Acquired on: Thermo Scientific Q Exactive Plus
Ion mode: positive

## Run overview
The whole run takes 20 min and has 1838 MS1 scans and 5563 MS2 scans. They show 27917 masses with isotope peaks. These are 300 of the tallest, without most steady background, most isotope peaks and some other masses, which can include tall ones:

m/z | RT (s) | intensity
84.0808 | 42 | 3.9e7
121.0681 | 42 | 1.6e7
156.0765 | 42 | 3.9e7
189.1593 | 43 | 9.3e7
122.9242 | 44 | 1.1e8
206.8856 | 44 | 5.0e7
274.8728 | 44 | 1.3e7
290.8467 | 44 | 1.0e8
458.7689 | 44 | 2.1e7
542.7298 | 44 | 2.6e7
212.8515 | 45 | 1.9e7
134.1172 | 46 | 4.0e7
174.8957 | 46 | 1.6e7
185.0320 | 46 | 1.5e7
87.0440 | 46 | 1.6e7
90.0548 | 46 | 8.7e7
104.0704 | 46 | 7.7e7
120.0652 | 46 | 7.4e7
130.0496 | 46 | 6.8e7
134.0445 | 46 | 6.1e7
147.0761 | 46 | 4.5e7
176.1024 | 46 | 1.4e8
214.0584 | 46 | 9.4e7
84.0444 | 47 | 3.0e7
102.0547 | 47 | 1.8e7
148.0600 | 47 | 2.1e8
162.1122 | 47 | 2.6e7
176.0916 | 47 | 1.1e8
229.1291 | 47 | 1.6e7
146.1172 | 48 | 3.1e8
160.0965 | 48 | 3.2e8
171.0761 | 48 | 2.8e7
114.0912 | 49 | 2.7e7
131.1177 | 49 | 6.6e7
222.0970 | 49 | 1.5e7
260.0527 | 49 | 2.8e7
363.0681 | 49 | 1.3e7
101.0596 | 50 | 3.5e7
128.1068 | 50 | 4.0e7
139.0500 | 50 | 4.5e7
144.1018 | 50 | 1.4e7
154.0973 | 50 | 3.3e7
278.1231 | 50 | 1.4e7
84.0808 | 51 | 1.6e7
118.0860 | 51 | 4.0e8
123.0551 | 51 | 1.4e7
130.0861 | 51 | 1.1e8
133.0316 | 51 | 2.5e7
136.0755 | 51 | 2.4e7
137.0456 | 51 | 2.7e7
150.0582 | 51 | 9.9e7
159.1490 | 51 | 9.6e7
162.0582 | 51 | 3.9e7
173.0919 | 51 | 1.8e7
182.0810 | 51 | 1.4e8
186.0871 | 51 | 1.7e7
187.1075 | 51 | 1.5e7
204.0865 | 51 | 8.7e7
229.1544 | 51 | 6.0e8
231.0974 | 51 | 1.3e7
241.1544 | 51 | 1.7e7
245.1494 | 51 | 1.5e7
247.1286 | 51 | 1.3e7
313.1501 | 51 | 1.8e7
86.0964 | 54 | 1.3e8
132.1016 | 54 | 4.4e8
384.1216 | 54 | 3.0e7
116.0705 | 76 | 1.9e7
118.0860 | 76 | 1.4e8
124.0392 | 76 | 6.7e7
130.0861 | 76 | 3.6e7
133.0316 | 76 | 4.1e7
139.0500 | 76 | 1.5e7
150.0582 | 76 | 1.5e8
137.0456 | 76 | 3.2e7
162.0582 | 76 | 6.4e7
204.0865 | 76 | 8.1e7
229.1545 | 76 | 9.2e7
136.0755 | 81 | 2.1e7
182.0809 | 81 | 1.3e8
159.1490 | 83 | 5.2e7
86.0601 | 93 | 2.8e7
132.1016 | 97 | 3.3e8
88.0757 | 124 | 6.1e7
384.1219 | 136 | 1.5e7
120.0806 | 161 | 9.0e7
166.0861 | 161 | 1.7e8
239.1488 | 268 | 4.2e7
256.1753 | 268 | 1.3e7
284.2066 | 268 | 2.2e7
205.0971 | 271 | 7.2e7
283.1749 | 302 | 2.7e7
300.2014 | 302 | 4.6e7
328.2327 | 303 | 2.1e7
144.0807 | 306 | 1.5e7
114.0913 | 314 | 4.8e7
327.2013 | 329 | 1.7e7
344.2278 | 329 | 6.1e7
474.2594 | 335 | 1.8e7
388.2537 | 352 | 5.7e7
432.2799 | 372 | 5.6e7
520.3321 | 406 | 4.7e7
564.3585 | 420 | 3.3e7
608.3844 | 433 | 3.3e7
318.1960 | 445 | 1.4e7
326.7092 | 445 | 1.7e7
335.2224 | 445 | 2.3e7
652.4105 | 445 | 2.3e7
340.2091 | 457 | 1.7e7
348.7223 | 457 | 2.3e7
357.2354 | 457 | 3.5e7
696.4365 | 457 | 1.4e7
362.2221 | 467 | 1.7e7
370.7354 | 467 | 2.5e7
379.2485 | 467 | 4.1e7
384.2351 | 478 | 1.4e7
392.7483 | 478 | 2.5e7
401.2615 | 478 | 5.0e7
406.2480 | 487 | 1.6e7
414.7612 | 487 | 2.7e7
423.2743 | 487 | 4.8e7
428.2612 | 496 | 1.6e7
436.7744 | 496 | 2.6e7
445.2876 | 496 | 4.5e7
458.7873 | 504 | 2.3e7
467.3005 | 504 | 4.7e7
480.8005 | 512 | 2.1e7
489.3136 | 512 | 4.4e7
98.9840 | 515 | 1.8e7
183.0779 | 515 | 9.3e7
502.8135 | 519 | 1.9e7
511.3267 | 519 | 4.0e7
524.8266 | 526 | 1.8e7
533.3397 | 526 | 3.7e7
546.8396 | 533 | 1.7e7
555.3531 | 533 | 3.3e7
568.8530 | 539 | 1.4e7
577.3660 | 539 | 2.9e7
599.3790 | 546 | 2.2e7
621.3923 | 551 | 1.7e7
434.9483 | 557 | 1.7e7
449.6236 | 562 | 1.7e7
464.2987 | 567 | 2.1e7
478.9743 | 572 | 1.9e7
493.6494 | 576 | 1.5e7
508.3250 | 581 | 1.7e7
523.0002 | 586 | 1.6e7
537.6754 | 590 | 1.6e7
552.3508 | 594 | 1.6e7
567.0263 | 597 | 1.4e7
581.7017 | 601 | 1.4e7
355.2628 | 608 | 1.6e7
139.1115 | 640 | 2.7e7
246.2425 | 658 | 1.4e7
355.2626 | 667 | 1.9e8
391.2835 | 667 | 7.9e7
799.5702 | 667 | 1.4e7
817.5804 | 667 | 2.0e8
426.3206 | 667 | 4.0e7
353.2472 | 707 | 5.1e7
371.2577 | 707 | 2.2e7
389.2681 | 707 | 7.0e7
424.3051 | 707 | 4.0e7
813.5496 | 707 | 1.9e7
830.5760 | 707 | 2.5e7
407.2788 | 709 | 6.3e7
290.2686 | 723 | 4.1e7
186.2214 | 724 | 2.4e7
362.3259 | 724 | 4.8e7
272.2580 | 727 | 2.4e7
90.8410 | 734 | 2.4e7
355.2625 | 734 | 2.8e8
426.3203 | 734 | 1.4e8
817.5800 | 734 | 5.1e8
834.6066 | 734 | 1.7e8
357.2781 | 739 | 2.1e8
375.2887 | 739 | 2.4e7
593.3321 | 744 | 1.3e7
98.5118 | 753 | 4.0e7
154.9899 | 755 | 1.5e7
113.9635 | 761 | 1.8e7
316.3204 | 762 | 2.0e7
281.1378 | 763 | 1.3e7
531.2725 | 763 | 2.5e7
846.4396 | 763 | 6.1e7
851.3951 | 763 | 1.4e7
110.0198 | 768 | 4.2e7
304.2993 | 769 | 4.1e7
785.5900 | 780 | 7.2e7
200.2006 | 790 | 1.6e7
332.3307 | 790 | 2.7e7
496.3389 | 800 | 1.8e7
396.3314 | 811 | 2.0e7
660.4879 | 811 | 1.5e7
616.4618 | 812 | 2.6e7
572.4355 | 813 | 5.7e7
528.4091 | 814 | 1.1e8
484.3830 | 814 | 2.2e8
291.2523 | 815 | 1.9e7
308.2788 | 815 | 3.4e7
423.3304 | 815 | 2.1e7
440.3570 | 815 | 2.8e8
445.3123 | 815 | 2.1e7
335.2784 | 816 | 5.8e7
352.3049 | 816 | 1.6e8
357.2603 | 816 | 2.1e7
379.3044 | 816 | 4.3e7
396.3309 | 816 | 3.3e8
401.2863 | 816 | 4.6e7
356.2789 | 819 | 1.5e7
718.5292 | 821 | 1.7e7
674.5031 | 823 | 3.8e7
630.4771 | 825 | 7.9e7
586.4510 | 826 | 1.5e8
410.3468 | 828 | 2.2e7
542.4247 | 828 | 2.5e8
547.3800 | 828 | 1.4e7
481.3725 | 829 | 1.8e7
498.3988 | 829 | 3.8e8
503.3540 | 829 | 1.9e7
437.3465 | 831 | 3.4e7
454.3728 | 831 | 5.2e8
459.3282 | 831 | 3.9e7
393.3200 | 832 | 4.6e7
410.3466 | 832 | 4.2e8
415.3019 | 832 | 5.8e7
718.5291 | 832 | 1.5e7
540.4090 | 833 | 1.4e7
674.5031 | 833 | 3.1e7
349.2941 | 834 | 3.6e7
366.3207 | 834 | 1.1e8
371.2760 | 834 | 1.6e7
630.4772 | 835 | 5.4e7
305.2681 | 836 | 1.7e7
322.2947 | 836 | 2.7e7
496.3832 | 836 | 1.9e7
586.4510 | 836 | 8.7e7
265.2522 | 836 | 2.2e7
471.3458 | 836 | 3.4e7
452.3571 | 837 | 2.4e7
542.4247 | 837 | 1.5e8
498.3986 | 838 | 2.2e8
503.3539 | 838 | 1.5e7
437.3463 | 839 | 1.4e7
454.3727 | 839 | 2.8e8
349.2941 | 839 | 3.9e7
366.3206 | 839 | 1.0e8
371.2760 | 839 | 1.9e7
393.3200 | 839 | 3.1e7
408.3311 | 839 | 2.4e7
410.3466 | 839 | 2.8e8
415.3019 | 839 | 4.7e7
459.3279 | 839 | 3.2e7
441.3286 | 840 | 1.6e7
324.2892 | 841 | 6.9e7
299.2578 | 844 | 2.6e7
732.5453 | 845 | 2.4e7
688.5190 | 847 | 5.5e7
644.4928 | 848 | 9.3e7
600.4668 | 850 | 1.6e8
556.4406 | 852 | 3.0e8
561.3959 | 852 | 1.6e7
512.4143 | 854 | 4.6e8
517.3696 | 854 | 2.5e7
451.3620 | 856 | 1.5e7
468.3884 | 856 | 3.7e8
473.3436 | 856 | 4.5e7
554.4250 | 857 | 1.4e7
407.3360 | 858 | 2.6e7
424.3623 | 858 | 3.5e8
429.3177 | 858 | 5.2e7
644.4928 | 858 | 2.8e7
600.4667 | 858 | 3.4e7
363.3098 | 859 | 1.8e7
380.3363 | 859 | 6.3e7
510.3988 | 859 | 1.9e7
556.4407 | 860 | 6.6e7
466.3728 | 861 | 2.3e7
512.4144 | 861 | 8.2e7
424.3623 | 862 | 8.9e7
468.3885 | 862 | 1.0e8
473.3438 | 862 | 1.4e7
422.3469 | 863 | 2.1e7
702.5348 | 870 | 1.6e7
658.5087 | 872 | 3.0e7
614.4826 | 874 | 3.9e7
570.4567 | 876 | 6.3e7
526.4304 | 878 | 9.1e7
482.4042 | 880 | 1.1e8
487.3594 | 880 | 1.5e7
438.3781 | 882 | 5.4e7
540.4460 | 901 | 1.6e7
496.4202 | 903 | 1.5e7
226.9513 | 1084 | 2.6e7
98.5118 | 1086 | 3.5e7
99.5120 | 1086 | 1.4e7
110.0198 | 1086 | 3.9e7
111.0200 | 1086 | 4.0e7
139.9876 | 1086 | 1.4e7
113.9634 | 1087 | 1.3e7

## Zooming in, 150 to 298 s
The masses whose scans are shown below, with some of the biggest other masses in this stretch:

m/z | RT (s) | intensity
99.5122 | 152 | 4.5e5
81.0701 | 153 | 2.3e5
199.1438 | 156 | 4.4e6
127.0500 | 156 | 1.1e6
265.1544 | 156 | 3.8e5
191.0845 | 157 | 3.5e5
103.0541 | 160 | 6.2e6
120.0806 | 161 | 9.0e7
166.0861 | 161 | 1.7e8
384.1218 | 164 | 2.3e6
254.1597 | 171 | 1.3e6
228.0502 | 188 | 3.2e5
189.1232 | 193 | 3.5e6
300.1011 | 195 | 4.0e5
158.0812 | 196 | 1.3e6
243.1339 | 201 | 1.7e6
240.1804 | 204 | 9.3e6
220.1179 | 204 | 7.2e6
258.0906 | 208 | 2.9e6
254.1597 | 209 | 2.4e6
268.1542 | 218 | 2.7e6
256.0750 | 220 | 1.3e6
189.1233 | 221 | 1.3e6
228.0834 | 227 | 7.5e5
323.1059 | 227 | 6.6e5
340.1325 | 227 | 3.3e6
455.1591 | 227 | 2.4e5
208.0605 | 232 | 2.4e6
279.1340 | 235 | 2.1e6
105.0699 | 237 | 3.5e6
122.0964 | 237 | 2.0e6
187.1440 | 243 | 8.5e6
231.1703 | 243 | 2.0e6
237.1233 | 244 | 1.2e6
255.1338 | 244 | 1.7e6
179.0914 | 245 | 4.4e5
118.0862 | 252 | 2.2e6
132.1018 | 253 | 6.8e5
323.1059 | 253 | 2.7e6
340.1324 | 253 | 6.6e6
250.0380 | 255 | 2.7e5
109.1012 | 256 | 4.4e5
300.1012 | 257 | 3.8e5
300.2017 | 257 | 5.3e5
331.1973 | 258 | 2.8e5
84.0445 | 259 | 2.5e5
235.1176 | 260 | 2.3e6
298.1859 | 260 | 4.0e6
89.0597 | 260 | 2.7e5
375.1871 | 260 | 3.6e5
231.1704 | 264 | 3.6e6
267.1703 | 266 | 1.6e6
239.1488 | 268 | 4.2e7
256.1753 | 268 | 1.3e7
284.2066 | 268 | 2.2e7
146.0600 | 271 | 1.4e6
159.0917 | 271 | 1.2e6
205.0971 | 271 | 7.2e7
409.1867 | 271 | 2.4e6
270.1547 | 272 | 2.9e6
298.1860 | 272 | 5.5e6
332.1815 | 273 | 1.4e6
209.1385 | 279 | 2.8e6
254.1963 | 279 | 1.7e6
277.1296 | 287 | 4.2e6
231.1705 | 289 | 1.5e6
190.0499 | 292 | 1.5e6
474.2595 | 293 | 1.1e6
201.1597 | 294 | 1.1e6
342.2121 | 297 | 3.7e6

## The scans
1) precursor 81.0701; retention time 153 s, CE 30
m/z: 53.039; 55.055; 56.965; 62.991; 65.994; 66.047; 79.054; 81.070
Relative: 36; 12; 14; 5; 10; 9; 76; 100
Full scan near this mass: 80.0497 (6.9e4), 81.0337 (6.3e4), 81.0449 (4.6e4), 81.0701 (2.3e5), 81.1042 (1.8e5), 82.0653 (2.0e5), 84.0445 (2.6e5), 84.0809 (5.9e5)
Precursor loses C2H4 to 53.039. Composition C6H9+; not identified further. A better scan would help confirm this. The spectrum may be mixed.

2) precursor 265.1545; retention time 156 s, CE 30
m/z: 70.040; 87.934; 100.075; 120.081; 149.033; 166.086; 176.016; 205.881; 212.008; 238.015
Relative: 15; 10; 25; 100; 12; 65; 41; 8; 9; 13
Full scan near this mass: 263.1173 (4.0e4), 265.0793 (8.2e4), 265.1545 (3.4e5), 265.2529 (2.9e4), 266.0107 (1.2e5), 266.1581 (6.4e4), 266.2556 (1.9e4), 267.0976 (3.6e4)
C14H21N2O3+; most likely C14H20N2O3 as [M+H]+. No structure assigned.
Chance of each structure for C14H20N2O3 [M+H]+: 2-(4-aminopentanoylamino)-3-phenylpropanoic acid, CC(N)CCC(=O)NC(Cc1ccccc1)C(=O)O, p=14%; 2-(5-aminopentanoylamino)-3-phenylpropanoic acid, NCCCCC(=O)NC(Cc1ccccc1)C(=O)O, p=14%; 2-[(4-amino-2-methylbutanoyl)amino]-3-phenylpropanoic acid, CC(CCN)C(=O)NC(Cc1ccccc1)C(=O)O, p=4%; something else, p=68%

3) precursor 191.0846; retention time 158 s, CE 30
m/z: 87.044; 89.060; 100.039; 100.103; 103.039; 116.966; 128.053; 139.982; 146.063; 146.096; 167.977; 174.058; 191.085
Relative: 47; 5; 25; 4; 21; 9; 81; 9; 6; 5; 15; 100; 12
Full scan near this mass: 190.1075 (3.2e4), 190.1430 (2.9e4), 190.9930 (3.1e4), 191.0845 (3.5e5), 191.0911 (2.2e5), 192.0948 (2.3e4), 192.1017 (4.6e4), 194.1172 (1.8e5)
Precursor loses NH3 to 174.058. Ion formula probably C7H15N2O2S+.
Chance of each structure for C7H14N2O2S [M+H]+: 2-(3-aminopropyl)-1,3-thiazolidine-4-carboxylic acid, NCCCC1NC(C(=O)O)CS1, p=18%; CC1(C)SC(CN)NC1C(=O)O, p=4%; something else, p=78%

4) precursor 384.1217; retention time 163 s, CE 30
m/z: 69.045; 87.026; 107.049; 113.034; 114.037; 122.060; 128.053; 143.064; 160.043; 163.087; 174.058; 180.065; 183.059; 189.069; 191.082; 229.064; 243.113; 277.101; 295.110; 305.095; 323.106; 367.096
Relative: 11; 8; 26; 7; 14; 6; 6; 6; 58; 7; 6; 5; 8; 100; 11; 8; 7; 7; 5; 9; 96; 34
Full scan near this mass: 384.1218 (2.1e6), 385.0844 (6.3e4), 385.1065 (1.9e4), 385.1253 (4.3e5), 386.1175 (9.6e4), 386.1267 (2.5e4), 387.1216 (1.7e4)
Fragment formulas: 367.096 C16H19N2O6S+, 323.106 C15H19N2O4S+, 191.082 C10H11N2O2+, 160.043 C6H10NO2S+, 114.037 C5H8NS+, 107.049 C7H7O+. Ion formula probably C16H22N3O6S+.

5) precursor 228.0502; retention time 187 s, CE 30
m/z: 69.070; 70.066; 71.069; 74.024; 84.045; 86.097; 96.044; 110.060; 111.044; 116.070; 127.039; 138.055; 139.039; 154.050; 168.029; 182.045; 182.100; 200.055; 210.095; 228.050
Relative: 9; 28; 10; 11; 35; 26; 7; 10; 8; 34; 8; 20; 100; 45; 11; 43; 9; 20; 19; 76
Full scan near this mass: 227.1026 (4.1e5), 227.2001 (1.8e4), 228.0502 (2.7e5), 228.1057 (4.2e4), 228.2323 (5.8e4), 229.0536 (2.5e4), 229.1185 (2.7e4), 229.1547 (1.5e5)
Peaks explained: 200.055 C8H10NO5+, 182.045 C8H8NO4+, 154.050 C7H8NO3+, 139.039 C7H7O3+, 138.055 C7H8NO2+, 84.045 C4H6NO+. Ion formula probably C9H10NO6+.

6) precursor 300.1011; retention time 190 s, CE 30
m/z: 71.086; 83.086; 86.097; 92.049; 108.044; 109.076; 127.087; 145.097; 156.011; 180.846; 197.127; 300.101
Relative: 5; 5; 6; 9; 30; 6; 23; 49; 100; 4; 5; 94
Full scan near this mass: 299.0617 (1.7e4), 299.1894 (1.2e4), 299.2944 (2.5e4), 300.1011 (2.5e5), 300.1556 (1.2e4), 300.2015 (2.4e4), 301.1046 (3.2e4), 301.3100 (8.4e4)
C12H18N3O4S+; most likely C12H17N3O4S as [M+H]+. No structure assigned.

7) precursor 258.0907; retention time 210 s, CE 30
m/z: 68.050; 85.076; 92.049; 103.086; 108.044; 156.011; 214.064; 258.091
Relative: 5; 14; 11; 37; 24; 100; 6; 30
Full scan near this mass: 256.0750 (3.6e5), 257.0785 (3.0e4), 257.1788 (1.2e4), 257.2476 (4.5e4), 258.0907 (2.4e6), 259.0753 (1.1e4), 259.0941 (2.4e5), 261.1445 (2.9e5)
C10H16N3O3S+; most likely C10H15N3O3S as [M+H]+. No structure assigned. Class: Benzene and substituted derivatives.

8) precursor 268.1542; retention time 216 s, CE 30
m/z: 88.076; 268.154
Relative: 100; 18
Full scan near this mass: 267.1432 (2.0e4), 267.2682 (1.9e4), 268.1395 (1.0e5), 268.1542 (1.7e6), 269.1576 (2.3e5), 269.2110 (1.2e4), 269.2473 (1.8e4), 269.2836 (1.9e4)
Ion formula probably C14H22NO4+.

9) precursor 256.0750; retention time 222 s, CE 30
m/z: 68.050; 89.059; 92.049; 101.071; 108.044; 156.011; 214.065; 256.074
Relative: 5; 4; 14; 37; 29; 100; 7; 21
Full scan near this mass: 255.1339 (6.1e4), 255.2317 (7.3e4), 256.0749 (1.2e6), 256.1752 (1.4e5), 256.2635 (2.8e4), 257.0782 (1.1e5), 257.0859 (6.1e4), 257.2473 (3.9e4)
Assigned ions: 156.011 C6H6NO2S+, 101.071 C4H9N2O+. Ion formula probably C10H14N3O3S+.

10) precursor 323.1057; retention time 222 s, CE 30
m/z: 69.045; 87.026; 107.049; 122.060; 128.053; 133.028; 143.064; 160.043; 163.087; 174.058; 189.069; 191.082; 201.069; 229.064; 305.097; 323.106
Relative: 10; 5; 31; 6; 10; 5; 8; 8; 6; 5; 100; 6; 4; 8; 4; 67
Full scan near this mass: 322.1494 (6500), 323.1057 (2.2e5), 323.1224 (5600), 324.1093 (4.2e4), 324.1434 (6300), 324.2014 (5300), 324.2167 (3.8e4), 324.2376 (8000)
Fragments: 189.069 C7H13N2O2S+, 128.053 C6H10NS+, 107.049 C7H7O+. Composition C15H19N2O4S+; not identified further.

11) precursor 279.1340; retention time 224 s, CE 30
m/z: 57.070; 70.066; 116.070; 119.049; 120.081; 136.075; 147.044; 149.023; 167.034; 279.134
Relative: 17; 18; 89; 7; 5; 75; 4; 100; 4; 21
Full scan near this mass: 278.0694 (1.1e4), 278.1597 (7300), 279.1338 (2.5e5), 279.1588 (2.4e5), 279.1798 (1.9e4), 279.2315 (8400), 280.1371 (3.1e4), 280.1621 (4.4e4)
C14H19N2O4+; most likely C14H18N2O4 as [M+H]+. No structure assigned. Class: Carboxylic acids and derivatives.

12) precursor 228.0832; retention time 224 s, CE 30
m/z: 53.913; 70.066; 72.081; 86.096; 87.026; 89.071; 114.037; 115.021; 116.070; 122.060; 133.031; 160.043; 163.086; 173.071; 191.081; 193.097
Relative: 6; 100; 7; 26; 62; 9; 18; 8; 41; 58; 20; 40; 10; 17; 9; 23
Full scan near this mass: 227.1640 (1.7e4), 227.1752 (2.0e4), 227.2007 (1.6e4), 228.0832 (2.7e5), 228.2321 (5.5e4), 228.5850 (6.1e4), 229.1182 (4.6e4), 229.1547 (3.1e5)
Fragments with one fitting formula: 116.070 C5H10NO2+, 86.096 C5H12N+, 72.081 C4H10N+, 70.066 C4H8N+. Commonly read as 86.096 (leucine or isoleucine immonium), 70.066 (proline immonium), though other structures fit.

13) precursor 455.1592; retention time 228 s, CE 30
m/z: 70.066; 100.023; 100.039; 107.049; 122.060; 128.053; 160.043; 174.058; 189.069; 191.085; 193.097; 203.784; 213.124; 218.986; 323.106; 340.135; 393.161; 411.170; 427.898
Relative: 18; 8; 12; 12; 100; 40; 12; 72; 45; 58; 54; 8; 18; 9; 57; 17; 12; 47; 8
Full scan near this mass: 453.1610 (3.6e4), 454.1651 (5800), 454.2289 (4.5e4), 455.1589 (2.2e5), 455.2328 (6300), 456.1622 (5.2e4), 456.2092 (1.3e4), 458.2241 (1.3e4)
Precursor loses CO2 to 411.170. Fragments with one fitting formula: 122.060 C7H8NO+, 107.049 C7H7O+, 100.039 C4H6NO2+. Formula candidates: C19H27N4O7S+, score 0.23; C17H32N2O8PS+, score 0.13.

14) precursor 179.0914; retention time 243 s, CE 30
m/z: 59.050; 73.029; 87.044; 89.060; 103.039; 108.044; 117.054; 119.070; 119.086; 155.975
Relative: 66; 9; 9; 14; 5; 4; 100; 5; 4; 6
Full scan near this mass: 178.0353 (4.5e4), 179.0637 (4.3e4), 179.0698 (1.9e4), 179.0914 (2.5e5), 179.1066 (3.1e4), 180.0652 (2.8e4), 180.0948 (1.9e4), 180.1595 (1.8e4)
Fragments: 119.070 C5H11O3+, 117.054 C5H9O3+, 89.060 C4H9O2+, 87.044 C4H7O2+, 73.029 C3H5O2+, 59.050 C3H7O+. C7H15O5+; most likely C7H14O5 as [M+H]+. No structure assigned.
Chance of each structure for C7H14O5 [M+H]+: 2-(2-hydroxyethoxy)ethyl 2-methoxyacetate, COCC(=O)OCCOCCO, p=7%; methyl 2-[2-(2-hydroxyethoxy)ethoxy]acetate, COC(=O)COCCOCCO, p=6%; something else, p=87%

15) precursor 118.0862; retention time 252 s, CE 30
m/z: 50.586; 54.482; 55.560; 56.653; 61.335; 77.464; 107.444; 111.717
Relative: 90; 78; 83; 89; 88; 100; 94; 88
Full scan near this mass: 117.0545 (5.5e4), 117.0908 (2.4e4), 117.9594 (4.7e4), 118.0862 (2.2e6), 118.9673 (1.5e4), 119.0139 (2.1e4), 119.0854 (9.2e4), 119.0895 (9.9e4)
Ion formula probably C5H12NO2+. A better scan would help confirm this. Some main peaks are unassigned, so the spectrum may be mixed.

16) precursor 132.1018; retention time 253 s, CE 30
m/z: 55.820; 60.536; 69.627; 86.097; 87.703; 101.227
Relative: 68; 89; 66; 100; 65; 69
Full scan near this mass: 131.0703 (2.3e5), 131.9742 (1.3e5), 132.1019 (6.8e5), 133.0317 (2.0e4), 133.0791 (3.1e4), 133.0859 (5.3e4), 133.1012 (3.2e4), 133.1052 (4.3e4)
Precursor loses CH2O2 to 86.097. Composition C6H14NO2+; not identified further. A better scan would help confirm this. Some main peaks are unassigned, so the spectrum may be mixed.

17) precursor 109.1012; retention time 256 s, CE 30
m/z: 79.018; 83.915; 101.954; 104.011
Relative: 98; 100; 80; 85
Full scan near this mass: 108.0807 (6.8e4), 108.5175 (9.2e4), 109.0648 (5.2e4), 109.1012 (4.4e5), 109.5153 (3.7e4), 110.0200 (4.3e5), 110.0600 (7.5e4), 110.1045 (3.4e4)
Ion formula probably C8H13+. May be an in-source fragment. Some main peaks are unassigned, so the spectrum may be mixed.

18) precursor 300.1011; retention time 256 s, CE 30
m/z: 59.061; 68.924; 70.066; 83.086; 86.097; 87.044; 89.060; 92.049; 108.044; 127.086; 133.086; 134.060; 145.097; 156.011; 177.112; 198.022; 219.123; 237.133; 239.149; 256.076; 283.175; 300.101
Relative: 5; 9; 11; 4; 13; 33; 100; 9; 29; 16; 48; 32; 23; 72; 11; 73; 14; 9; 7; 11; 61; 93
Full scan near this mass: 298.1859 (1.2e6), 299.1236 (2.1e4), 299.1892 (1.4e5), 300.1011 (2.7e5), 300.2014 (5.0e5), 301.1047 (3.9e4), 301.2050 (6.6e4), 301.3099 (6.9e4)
Fragments with one fitting formula: 145.097 C6H13N2O2+, 133.086 C6H13O3+, 108.044 C6H6NO+, 89.060 C4H9O2+, 87.044 C4H7O2+. Commonly read as 133.086 (polyethylene glycol unit), 89.060 (polyethylene glycol unit), though other structures fit. Formula candidates: C12H18N3O4S+, score 0.75. Top candidate: [M+H]+ of C12H17N3O4S. The spectrum may be mixed.

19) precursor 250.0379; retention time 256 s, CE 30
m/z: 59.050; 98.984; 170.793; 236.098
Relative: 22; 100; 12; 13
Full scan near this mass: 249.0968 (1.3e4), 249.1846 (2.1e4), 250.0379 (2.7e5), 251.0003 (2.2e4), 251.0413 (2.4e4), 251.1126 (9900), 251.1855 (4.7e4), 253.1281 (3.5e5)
Reads as inorganic or metal-containing ion.

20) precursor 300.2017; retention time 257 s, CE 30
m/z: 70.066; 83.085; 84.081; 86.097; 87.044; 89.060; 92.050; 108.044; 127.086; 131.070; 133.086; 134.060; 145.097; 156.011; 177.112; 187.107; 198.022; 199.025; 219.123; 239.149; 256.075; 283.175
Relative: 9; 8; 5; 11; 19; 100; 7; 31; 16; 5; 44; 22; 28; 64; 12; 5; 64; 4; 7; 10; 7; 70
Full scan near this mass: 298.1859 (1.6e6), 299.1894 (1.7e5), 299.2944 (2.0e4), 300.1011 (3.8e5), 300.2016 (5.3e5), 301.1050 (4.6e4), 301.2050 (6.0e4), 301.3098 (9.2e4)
Precursor loses NH3 to 283.175. Ion formula probably C12H30NO7+.

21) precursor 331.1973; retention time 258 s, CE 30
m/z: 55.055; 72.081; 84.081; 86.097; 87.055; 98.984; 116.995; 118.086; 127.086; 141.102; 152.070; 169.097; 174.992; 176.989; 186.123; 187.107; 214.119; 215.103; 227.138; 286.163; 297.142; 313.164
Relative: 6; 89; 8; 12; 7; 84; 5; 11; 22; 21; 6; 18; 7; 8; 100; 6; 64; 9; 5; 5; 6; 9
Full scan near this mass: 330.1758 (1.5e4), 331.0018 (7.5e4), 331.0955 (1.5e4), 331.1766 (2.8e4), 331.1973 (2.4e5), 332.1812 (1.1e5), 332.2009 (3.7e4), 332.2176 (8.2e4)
Tentatively Asn-Val-Val, CC(C)C(NC(=O)C(NC(=O)C(N)CC(N)=O)C(C)C)C(=O)O or a related isomer (C14H26N4O5, [M+H]+).

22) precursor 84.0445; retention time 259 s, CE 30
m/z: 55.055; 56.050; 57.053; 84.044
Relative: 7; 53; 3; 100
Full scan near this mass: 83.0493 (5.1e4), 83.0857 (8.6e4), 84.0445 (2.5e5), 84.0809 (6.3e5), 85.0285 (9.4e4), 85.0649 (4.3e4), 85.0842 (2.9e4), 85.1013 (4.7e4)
Precursor loses CO to 56.050. C4H6NO+; most likely C4H5NO as [M+H]+. No structure assigned. A better scan would help confirm this. The spectrum may be mixed.

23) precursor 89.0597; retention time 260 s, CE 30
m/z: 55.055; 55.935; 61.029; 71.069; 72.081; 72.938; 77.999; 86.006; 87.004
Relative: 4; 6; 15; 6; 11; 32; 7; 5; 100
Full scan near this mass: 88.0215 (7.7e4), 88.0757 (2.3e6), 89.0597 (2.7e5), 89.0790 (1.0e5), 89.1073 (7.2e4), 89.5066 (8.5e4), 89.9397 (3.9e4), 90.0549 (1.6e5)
Composition C4H9O2+; not identified further. A better scan would help confirm this. Some main peaks are unassigned, so the spectrum may be mixed. The spectrum may be mixed.

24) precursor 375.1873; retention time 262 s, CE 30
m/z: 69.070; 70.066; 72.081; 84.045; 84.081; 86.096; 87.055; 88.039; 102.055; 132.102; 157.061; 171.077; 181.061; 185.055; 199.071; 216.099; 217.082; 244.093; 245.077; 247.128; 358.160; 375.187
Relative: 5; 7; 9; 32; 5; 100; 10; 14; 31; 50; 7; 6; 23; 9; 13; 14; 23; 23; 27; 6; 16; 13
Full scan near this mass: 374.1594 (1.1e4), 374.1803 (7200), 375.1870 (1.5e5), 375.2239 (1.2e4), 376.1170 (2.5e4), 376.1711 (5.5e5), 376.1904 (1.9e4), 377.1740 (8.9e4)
Composition C15H27N4O7+; not identified further.

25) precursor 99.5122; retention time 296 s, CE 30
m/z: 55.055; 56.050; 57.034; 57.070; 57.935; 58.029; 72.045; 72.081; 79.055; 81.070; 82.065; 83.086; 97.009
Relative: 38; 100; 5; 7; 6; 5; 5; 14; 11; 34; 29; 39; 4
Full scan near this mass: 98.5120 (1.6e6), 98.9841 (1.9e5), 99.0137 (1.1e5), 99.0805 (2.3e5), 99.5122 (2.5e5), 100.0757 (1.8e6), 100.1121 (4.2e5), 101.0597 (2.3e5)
Not annotated. The spectrum may be mixed.

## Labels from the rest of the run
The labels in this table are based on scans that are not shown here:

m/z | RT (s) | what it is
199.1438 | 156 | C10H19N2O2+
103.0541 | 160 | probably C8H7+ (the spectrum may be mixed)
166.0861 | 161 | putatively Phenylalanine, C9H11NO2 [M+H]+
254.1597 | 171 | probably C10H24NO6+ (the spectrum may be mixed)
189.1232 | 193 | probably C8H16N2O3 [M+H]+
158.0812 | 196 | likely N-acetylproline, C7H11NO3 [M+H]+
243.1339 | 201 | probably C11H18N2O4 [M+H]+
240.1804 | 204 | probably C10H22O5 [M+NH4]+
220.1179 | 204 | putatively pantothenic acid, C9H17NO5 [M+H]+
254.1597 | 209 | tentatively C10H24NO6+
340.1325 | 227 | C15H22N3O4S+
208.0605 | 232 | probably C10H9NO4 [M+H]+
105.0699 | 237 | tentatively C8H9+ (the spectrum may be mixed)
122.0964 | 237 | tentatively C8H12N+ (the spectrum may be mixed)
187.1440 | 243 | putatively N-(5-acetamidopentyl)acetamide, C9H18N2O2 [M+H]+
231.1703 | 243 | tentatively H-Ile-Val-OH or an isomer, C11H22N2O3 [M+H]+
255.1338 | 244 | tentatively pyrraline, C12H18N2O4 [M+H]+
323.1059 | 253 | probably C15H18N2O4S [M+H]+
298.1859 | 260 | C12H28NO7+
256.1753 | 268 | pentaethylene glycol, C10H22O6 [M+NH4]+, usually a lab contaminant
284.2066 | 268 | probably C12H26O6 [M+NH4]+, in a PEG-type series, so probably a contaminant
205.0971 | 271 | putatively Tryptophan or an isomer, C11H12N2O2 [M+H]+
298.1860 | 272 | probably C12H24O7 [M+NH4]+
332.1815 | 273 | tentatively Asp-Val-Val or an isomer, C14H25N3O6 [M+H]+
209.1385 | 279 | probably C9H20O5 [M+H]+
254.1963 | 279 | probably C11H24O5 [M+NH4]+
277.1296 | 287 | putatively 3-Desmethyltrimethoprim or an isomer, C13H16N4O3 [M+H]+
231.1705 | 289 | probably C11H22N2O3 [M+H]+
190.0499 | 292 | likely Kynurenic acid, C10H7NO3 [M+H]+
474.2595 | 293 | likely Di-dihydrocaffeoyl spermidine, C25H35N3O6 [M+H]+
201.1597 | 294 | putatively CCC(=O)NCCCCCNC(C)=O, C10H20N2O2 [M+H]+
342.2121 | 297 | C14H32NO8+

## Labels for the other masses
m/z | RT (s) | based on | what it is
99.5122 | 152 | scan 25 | unknown
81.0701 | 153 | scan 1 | probably C6H9+ (the spectrum may be mixed)
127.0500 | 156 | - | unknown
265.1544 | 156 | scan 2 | probably C14H20N2O3 [M+H]+
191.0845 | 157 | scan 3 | tentatively C7H15N2O2S+
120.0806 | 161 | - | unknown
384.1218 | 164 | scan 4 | tentatively C16H22N3O6S+
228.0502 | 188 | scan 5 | tentatively C9H10NO6+
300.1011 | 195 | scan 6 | probably C12H17N3O4S [M+H]+
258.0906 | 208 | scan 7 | probably C10H15N3O3S [M+H]+
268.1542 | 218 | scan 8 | tentatively C14H22NO4+
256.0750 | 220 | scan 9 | tentatively C10H14N3O3S+
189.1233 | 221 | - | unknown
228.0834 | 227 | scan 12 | unknown
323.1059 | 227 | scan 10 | C15H19N2O4S+
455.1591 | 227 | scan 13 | unknown
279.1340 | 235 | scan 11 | probably C14H18N2O4 [M+H]+
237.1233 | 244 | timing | probably [M+H-H2O]+ of the molecule that gives 255.1338 (tentatively pyrraline)
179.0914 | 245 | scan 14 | probably C7H14O5 [M+H]+
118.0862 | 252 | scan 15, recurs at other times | tentatively C5H12NO2+ (the spectrum may be mixed) (perhaps background, or a peak's tail)
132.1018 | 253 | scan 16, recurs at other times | probably C6H14NO2+ (the spectrum may be mixed) (perhaps background, or a peak's tail)
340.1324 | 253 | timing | probably [M+NH4]+ of the molecule that gives 323.1059 (C15H18N2O4S)
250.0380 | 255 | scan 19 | probably an inorganic or metal-containing ion
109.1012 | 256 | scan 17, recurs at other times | tentatively C8H13+ (the spectrum may be mixed) (perhaps background, or a peak's tail)
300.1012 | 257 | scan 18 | unknown
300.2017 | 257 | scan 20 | tentatively C12H30NO7+
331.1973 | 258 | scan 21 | tentatively Asn-Val-Val or an isomer, C14H26N4O5 [M+H]+
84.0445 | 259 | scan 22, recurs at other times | probably C4H5NO [M+H]+ (the spectrum may be mixed) (perhaps background, or a peak's tail)
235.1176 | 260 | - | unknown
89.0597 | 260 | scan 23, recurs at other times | probably C4H9O2+ (the spectrum may be mixed) (perhaps background, or a peak's tail)
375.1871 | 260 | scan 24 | C15H27N4O7+
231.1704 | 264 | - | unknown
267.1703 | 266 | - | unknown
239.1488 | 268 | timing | probably [M+H]+ of the molecule that gives 256.1753 (pentaethylene glycol), usually a lab contaminant
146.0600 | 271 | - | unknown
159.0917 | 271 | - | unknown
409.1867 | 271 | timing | probably [2M+H]+ of the molecule that gives 205.0971 (putatively Tryptophan or an isomer)
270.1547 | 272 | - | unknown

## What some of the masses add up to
- At 244 s, 2 masses probably come from one molecule, tentatively pyrraline (C12H18N2O4): 255.1338 [M+H]+ and 237.1233 [M+H-H2O]+.
- At 253 s, 2 masses probably come from one molecule, C15H18N2O4S: 323.1059 [M+H]+ and 340.1324 [M+NH4]+.
- At 268 s, 2 masses probably come from one molecule, pentaethylene glycol (C10H22O6), usually a lab contaminant: 256.1753 [M+NH4]+ and 239.1488 [M+H]+.
- At 271 s, 2 masses probably come from one molecule, putatively Tryptophan or an isomer (C11H12N2O2): 205.0971 [M+H]+ and 409.1867 [2M+H]+.